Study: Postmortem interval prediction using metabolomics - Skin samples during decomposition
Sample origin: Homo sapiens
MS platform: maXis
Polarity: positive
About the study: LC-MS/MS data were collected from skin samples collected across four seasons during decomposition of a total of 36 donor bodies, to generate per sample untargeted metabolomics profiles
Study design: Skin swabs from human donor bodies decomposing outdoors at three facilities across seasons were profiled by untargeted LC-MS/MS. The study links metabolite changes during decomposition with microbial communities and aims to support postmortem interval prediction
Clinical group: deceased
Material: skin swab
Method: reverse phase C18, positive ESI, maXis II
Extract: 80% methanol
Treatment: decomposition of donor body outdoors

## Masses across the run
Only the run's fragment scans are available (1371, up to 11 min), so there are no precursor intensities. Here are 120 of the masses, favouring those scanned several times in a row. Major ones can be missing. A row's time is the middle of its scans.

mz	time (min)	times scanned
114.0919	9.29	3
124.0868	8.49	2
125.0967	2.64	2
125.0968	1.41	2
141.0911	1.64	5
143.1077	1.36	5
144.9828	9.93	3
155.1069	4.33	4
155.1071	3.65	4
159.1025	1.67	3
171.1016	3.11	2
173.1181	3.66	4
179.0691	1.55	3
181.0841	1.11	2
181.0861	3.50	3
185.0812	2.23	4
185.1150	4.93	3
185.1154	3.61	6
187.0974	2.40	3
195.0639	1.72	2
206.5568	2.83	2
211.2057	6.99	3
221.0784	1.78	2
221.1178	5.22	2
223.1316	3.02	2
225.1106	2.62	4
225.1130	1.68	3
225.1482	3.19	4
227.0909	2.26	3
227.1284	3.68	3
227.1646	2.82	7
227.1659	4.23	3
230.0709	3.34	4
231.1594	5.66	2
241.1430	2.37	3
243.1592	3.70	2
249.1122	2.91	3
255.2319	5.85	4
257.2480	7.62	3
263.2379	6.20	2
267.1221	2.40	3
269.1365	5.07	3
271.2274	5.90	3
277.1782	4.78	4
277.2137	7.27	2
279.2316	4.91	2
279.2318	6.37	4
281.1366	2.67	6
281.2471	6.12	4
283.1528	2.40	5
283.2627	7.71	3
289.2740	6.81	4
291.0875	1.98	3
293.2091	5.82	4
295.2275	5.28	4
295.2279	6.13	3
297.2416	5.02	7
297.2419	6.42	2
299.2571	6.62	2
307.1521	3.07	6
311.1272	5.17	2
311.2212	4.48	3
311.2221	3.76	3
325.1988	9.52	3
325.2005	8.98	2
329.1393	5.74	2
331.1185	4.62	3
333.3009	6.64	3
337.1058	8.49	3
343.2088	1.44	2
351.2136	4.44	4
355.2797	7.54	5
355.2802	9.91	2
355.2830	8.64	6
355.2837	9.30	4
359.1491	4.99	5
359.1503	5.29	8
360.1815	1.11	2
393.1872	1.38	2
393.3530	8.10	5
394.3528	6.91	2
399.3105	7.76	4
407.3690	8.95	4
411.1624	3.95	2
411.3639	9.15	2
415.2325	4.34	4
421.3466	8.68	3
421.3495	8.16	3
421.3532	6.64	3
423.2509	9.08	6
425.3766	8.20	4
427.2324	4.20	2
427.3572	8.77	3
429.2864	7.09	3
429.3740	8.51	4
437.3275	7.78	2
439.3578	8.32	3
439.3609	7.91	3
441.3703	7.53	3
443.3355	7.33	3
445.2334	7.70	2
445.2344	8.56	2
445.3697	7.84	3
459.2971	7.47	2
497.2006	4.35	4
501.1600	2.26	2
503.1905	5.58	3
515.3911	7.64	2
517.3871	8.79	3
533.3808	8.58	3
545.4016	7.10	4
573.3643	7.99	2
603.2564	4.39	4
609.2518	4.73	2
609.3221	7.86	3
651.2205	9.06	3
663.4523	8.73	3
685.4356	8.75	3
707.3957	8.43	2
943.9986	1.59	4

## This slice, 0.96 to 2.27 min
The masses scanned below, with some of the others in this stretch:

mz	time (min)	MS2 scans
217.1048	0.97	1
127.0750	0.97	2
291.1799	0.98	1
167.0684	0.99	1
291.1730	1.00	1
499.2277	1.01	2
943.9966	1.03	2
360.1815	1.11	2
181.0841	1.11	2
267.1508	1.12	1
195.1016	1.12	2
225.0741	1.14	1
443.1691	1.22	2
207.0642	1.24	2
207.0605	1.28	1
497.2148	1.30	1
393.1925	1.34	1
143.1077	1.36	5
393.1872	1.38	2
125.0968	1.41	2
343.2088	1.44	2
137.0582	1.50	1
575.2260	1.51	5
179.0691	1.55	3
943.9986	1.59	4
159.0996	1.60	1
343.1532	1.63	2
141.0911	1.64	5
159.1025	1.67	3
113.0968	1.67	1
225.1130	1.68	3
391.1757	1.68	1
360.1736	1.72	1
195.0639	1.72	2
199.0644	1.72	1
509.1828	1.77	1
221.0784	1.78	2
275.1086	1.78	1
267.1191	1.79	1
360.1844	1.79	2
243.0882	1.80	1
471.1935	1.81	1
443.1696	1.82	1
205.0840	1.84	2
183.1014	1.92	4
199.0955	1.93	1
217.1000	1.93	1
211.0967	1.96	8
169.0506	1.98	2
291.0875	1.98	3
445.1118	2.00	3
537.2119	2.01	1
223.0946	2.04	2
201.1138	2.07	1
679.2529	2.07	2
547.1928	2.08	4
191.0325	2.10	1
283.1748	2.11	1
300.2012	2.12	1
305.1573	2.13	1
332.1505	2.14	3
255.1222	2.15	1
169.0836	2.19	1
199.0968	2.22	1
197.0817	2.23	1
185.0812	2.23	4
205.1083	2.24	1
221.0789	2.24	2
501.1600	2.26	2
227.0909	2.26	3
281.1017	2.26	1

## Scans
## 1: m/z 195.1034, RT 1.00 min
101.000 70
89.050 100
Best ion formula, uncertain: C11H15O3+. This scan alone may not settle the call.

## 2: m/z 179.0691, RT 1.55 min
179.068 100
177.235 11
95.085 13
Best ion formula, uncertain: C8H12NaO3+. This ion alone may not settle the call.
Peaks:
- 95.085 C7H11+ (loss of CHNaO3)
- 179.068 C8H12NaO3+ precursor

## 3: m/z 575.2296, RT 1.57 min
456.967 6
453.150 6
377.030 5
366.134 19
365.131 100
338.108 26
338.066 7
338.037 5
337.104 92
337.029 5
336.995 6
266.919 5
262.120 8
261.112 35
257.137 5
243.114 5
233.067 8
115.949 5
Best ion formula, uncertain: C31H36NaO9+. This scan alone may not settle the call.

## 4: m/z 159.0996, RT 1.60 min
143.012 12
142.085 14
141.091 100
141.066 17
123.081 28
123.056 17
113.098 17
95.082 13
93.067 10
Best ion formula, uncertain: C8H15O3+.
Peaks:
- 123.081 C8H11O+ (loss of 2 H2O)
- 141.091 C8H13O2+ (loss of H2O)

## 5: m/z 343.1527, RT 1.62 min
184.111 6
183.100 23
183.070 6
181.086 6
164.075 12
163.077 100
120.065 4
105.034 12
Tentatively Di(propylene glycol) dibenzoate, CC(COCC(C)OC(=O)c1ccccc1)OC(=O)c1ccccc1 (C20H22O5, [M+H]+).
Peaks:
- 105.034 C7H5O+
- 163.077 C10H11O2+ (loss of C10H12O3)
- 181.086 C10H13O3+ (loss of C10H10O2)
Chance of each structure for C20H22O5 [M+H]+:
- Di(propylene glycol) dibenzoate, CC(COCC(C)OC(=O)c1ccccc1)OC(=O)c1ccccc1 (0.55)
- 2-(2-benzoyloxypropoxy)propyl benzoate, CC(COC(=O)c1ccccc1)OCC(C)OC(=O)c1ccccc1 (0.20)
- 3-(3-benzoyloxypropoxy)propyl benzoate, O=C(OCCCOCCCOC(=O)c1ccccc1)c1ccccc1 (0.06)
- 2-(1-benzoyloxypropan-2-yloxy)propyl benzoate, CC(COC(=O)c1ccccc1)OC(C)COC(=O)c1ccccc1 (0.06)
- not listed (0.13)

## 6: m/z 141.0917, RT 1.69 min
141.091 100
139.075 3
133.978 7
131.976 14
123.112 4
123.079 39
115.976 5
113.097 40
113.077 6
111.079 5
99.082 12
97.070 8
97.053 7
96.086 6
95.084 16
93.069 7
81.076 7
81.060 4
Likely formula C8H12O2 ([M+H]+, ion C8H13O2+).
Peaks:
- 93.069 C7H9+ (loss of CH4O2)
- 95.084 C7H11+ (loss of CH2O2)
- 99.082 C6H11O+ (loss of C2H2O)
- 113.097 C7H13O+ (loss of CO)
- 123.079 C8H11O+ (loss of H2O)
- 141.091 C8H13O2+ precursor
Chance of each structure for C8H12O2 [M+H]+:
- 3-ethyl-2-hydroxy-4-methylcyclopent-2-en-1-one, CCC1=C(O)C(=O)CC1C (0.07)
- 5-ethenyl-3,5-dimethyloxolan-2-one, C=CC1(C)CC(C)C(=O)O1 (0.05)
- 3-hydroxy-5-methylcyclohex-2-ene-1-carbaldehyde, CC1CC(O)=CC(C=O)C1 (0.03)
- not listed (0.85)

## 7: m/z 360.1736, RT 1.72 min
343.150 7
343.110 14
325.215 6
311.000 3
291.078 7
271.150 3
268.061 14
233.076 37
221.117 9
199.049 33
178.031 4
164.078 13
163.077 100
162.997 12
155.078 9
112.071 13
Ranked ion formulas (unconfirmed): C19H26N3O2S+, score 0.69. The first would be C19H25N3O2S as [M+H]+. Assuming C19H26N3O2S+: fragments: 343.150 C19H23N2O2S+, 233.076 C12H13N2OS+, 199.049 C11H7N2O2+, 178.031 C9H8NOS+. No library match.

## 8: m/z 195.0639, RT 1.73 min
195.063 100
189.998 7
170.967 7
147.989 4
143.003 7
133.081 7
Best ion formula, uncertain: C8H12NaO4+. This scan alone may not settle the call.

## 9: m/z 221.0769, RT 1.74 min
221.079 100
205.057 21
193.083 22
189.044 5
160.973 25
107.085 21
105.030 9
Best ion formula, uncertain: C10H14NaO4+. This ion alone may not settle the call.
Peaks:
- 105.030 C5H6NaO+ (loss of C5H8O3)
- 107.085 C8H11+ (loss of C2H3NaO4)
- 193.083 C9H14NaO3+ (loss of CO)
- 221.079 C10H14NaO4+ precursor

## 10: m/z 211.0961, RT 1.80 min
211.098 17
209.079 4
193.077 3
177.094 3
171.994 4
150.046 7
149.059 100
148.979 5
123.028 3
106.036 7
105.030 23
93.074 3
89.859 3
Likely 2-(2-Hydroxyethoxy)ethyl benzoate, O=C(OCCOCCO)c1ccccc1 (C11H14O4, [M+H]+). This scan alone may not settle the call.
Peaks:
- 149.059 C9H9O2+ (loss of C2H6O2)
- 211.098 C11H15O4+ precursor
Chance of each structure for C11H14O4 [M+H]+:
- 2-(2-Hydroxyethoxy)ethyl benzoate, O=C(OCCOCCO)c1ccccc1 (0.76)
- not listed (0.24)

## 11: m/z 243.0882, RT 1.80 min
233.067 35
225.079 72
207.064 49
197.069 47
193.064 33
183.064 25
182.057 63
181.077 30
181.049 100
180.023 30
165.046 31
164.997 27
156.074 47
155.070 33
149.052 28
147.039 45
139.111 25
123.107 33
Mass differences fit H2O to 225.079. Ranked ion formulas (unconfirmed): C12H11N4O2+, score 0.20. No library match.

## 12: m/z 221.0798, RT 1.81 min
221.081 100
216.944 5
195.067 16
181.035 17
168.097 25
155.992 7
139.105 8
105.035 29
Best ion formula, uncertain: C10H14NaO4+. This ion alone may not settle the call.

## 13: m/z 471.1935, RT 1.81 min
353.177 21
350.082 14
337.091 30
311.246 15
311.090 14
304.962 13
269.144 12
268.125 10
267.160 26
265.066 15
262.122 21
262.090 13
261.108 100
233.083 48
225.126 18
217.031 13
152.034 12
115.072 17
Best ion formula, uncertain: C24H32NaO8+. This scan alone may not settle the call.
Peaks:
- 233.083 C13H13O4+
- 261.108 C13H18NaO4+
- 265.066 C11H14NaO6+
- 267.160 C15H23O4+
- 311.090 C16H16NaO5+ (loss of C8H16O3)
- 353.177 C22H25O4+

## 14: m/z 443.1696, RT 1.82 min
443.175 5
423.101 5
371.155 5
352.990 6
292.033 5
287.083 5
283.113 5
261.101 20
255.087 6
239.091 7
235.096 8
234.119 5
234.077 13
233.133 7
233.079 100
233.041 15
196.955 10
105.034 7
Best ion formula, uncertain: C22H28NaO8+. This scan alone may not settle the call.
Peaks:
- 105.034 C7H5O+
- 233.133 C18H17+
- 255.087 C12H15O6+ (loss of C10H13NaO2)

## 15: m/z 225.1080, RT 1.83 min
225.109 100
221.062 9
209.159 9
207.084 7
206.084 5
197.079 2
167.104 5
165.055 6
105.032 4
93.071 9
Mass differences fit C2H4 to 197.079. Fragments with one fitting formula: 93.071 C7H9+. No formula scored well. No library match.

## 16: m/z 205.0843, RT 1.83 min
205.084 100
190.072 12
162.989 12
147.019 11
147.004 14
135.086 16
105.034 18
Best ion formula, uncertain: C12H13O3+. This scan alone may not settle the call.

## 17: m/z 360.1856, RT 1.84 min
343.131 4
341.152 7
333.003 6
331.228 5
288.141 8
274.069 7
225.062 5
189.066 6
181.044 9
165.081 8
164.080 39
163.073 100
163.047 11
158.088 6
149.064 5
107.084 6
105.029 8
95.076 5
Best ion formula, uncertain: C13H30NO10+. The call may need more than this one scan. Much of the strong signal is not assigned to this ion.

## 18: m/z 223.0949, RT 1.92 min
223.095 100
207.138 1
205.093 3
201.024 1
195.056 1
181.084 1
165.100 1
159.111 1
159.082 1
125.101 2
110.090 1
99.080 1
Best ion formula, uncertain: C10H16NaO4+. This scan alone may not settle the call.

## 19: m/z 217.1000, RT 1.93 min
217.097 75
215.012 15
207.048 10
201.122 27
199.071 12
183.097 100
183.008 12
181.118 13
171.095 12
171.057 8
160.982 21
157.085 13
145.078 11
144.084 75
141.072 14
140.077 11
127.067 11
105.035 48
Mass differences fit CH2O2 to 171.095. Ranked ion formulas (unconfirmed): C9H17N2O2S+, score 0.70. The first would be C9H16N2O2S as [M+H]+. Assuming C9H17N2O2S+: assigned product ions: 171.095 C8H15N2S+, 171.057 C7H11N2OS+, 145.078 C6H13N2S+, 144.084 C7H14NS+, 141.072 C8H13S+, 105.035 C7H5O+. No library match.

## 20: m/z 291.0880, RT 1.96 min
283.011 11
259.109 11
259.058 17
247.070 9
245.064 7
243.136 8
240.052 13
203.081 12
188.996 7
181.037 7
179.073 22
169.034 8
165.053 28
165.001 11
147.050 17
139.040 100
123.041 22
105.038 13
Likely formula C15H14O6 ([M+H]+, ion C15H15O6+).
Peaks:
- 139.040 C7H7O3+ (loss of C8H8O3)
- 165.053 C9H9O3+ (loss of C6H6O3)
- 259.058 C14H11O5+ (loss of CH4O)
Chance of each structure for C15H14O6 [M+H]+:
- epicatechin, Oc1cc(O)c2c(c1)OC(c1ccc(O)c(O)c1)C(O)C2 (0.25)
- 3`,4,4`,5,7-Pentahydroxyflavan, Oc1cc(O)c2c(c1)OC(c1ccc(O)c(O)c1)CC2O (0.07)
- not listed (0.68)

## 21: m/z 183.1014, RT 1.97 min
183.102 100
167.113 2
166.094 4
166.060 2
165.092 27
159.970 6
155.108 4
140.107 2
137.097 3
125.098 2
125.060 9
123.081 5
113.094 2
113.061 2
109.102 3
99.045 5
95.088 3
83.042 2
Likely formula C10H14O3 ([M+H]+, ion C10H15O3+).
Peaks:
- 99.045 C5H7O2+ (loss of C5H8O)
- 109.102 C8H13+ (loss of C2H2O3)
- 113.061 C6H9O2+ (loss of C4H6O)
- 123.081 C8H11O+ (loss of C2H4O2)
- 125.060 C7H9O2+ (loss of C3H6O)
- 137.097 C9H13O+ (loss of CH2O2)
- 155.108 C9H15O2+ (loss of CO)
- 165.092 C10H13O2+ (loss of H2O)
- 183.102 C10H15O3+ precursor

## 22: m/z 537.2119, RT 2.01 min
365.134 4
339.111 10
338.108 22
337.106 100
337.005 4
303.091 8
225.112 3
No formula scored well. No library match.

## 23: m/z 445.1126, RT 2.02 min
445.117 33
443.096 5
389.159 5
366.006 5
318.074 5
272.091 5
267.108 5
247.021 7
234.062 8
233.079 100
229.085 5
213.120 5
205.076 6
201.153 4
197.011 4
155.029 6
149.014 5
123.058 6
[M+Na]+ of C20H22O10; a weak lead is Oc1ccc(C2Oc3cc(OC4OCC(O)C(O)C4O)cc(O)c3CC2O)cc1O or something close to it. This ion alone may not settle the call.
Peaks:
- 247.021 C10H8NaO6+ (loss of C10H14O4)

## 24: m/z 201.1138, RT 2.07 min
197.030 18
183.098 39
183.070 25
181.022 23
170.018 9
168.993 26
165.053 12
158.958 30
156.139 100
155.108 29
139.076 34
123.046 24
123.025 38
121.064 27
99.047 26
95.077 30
Best ion formula, uncertain: C10H17O4+. This scan alone may not settle the call. Much of the strong signal is not assigned to this ion.

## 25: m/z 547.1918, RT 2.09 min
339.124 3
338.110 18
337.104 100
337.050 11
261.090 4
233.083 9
Ranked ion formulas (unconfirmed): C26H31N2O11+, score 0.08. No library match.

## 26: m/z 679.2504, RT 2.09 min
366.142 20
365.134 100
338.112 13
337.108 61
Best ion formula, uncertain: C35H35N8O5S+. This scan alone may not settle the call.
Chance of each structure for C35H34N8O5S [M+H]+:
- [C-]#[N+]C(=Cc1cc2c(s1)-c1ccc(N(C)CCOC(=O)NCc3ccc(COc4nc(N)nc5nc[nH]c45)cc3)cc1C2(C)C)C(=O)OC (0.21)
- COC(=O)C(C#N)=Cc1cc2c(s1)-c1ccc(N(C)CCOC(=O)NCc3ccc(COc4nc(N)nc5nc[nH]c45)cc3)cc1C2(C)C (0.06)
- not listed (0.73)

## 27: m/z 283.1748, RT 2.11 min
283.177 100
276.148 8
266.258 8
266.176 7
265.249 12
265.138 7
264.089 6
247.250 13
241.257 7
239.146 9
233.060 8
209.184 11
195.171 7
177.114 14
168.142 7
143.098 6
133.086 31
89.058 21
Best ion formula, uncertain: C12H27O7+. This scan alone may not settle the call.

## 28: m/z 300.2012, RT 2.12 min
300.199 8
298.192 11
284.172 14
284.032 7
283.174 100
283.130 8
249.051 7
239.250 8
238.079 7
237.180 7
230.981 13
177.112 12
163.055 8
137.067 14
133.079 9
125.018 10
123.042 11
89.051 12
Likely Hexaethylene glycol, OCCOCCOCCOCCOCCOCCO (C12H26O7, [M+NH4]+). This scan alone may not settle the call.
Peaks:
- 283.174 C12H27O7+ (loss of NH3)
- 284.172 C11H26NO7+ (loss of CH4)
- 300.199 C12H30NO7+ precursor
Chance of each structure for C12H26O7 [M+NH4]+:
- Hexaethylene glycol, OCCOCCOCCOCCOCCOCCO (0.78)
- not listed (0.22)

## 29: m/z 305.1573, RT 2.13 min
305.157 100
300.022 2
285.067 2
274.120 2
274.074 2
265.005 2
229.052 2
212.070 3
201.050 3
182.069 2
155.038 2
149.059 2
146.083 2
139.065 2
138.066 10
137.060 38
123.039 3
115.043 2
Comes out with scan 28, and the two masses fit one molecule, C12H26O7, as [M+NH4]+ there and [M+Na]+ here. The ion is then C12H26NaO7+.
Peaks:
- 137.060 C8H9O2+
- 305.157 C12H26NaO7+ precursor

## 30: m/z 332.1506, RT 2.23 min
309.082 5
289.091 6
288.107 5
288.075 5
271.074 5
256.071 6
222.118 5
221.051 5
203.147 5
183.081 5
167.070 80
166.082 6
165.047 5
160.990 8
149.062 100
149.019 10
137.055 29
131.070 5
Best ion formula, uncertain: C18H22NO5+. This scan alone may not settle the call. Much of the strong signal is not assigned to this ion.

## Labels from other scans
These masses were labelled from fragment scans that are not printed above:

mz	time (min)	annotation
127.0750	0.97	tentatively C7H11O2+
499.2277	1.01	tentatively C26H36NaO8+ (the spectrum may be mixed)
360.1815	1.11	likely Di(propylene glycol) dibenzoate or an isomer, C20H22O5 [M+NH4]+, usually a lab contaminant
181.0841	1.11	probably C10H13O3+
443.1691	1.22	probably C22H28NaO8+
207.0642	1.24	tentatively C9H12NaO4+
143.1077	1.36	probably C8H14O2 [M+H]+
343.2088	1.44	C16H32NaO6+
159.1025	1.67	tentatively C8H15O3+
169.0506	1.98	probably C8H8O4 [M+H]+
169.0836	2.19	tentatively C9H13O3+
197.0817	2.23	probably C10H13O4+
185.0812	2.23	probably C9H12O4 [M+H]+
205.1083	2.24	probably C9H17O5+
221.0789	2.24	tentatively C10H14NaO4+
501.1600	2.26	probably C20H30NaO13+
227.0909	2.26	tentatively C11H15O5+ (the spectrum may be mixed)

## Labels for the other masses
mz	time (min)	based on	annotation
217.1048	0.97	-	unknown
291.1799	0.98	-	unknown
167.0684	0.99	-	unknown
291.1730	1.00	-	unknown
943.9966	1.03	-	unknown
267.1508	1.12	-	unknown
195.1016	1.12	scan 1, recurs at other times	tentatively C11H15O3+ (perhaps background, or a peak's tail)
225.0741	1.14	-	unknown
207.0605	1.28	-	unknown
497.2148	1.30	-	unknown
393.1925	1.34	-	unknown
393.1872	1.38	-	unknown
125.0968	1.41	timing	probably [M+H-H2O]+ of the molecule that gives 143.1077 (C8H14O2)
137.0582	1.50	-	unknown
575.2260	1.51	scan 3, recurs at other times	tentatively C31H36NaO9+ (perhaps background, or a peak's tail)
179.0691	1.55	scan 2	tentatively C8H12NaO3+
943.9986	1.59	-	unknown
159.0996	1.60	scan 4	tentatively C8H15O3+
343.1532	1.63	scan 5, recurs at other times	tentatively Di(propylene glycol) dibenzoate, C20H22O5 [M+H]+, usually a lab contaminant (perhaps background, or a peak's tail)
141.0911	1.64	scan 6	probably C8H12O2 [M+H]+
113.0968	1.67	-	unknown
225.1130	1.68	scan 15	unknown
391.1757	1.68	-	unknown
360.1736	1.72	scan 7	unknown
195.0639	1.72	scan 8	tentatively C8H12NaO4+
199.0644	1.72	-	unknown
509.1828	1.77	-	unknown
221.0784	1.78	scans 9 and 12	tentatively C10H14NaO4+
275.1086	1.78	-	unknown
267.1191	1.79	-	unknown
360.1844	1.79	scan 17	tentatively C13H30NO10+ (the spectrum may be mixed)
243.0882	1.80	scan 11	unknown
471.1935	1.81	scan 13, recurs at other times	tentatively C24H32NaO8+ (perhaps background, or a peak's tail)
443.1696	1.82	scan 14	tentatively C22H28NaO8+
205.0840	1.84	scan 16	tentatively C12H13O3+
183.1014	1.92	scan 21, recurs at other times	probably C10H14O3 [M+H]+ (perhaps background, or a peak's tail)
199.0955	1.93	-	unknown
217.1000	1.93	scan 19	unknown
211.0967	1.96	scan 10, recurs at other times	likely 2-(2-Hydroxyethoxy)ethyl benzoate, C11H14O4 [M+H]+, usually a lab contaminant (perhaps background, or a peak's tail)
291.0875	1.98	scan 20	probably C15H14O6 [M+H]+
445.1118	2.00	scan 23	tentatively Oc1ccc(C2Oc3cc(OC4OCC(O)C(O)C4O)cc(O)c3CC2O)cc1O or an isomer, C20H22O10 [M+Na]+
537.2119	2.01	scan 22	unknown
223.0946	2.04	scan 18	tentatively C10H16NaO4+
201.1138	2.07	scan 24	tentatively C10H17O4+ (the spectrum may be mixed)
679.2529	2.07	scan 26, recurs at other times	tentatively C35H35N8O5S+ (perhaps background, or a peak's tail)
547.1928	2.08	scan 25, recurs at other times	unknown (perhaps background, or a peak's tail)
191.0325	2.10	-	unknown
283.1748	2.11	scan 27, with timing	probably [M+H]+ of the molecule that gives 300.2012 (likely Hexaethylene glycol), usually a lab contaminant
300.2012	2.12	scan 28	likely Hexaethylene glycol, C12H26O7 [M+NH4]+, usually a lab contaminant
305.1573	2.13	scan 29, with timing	probably [M+Na]+ of the molecule that gives 300.2012 (likely Hexaethylene glycol), usually a lab contaminant
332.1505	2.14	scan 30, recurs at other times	tentatively C18H22NO5+ (the spectrum may be mixed) (perhaps background, or a peak's tail)
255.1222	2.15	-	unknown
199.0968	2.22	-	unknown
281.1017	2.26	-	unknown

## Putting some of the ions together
- At 1.36 min, 2 masses probably come from one molecule, C8H14O2: 143.1077 [M+H]+ and 125.0968 [M+H-H2O]+.
- At 2.12 min, 3 masses probably come from one molecule, likely Hexaethylene glycol (C12H26O7), usually a lab contaminant: 300.2012 [M+NH4]+, 283.1748 [M+H]+ and 305.1573 [M+Na]+.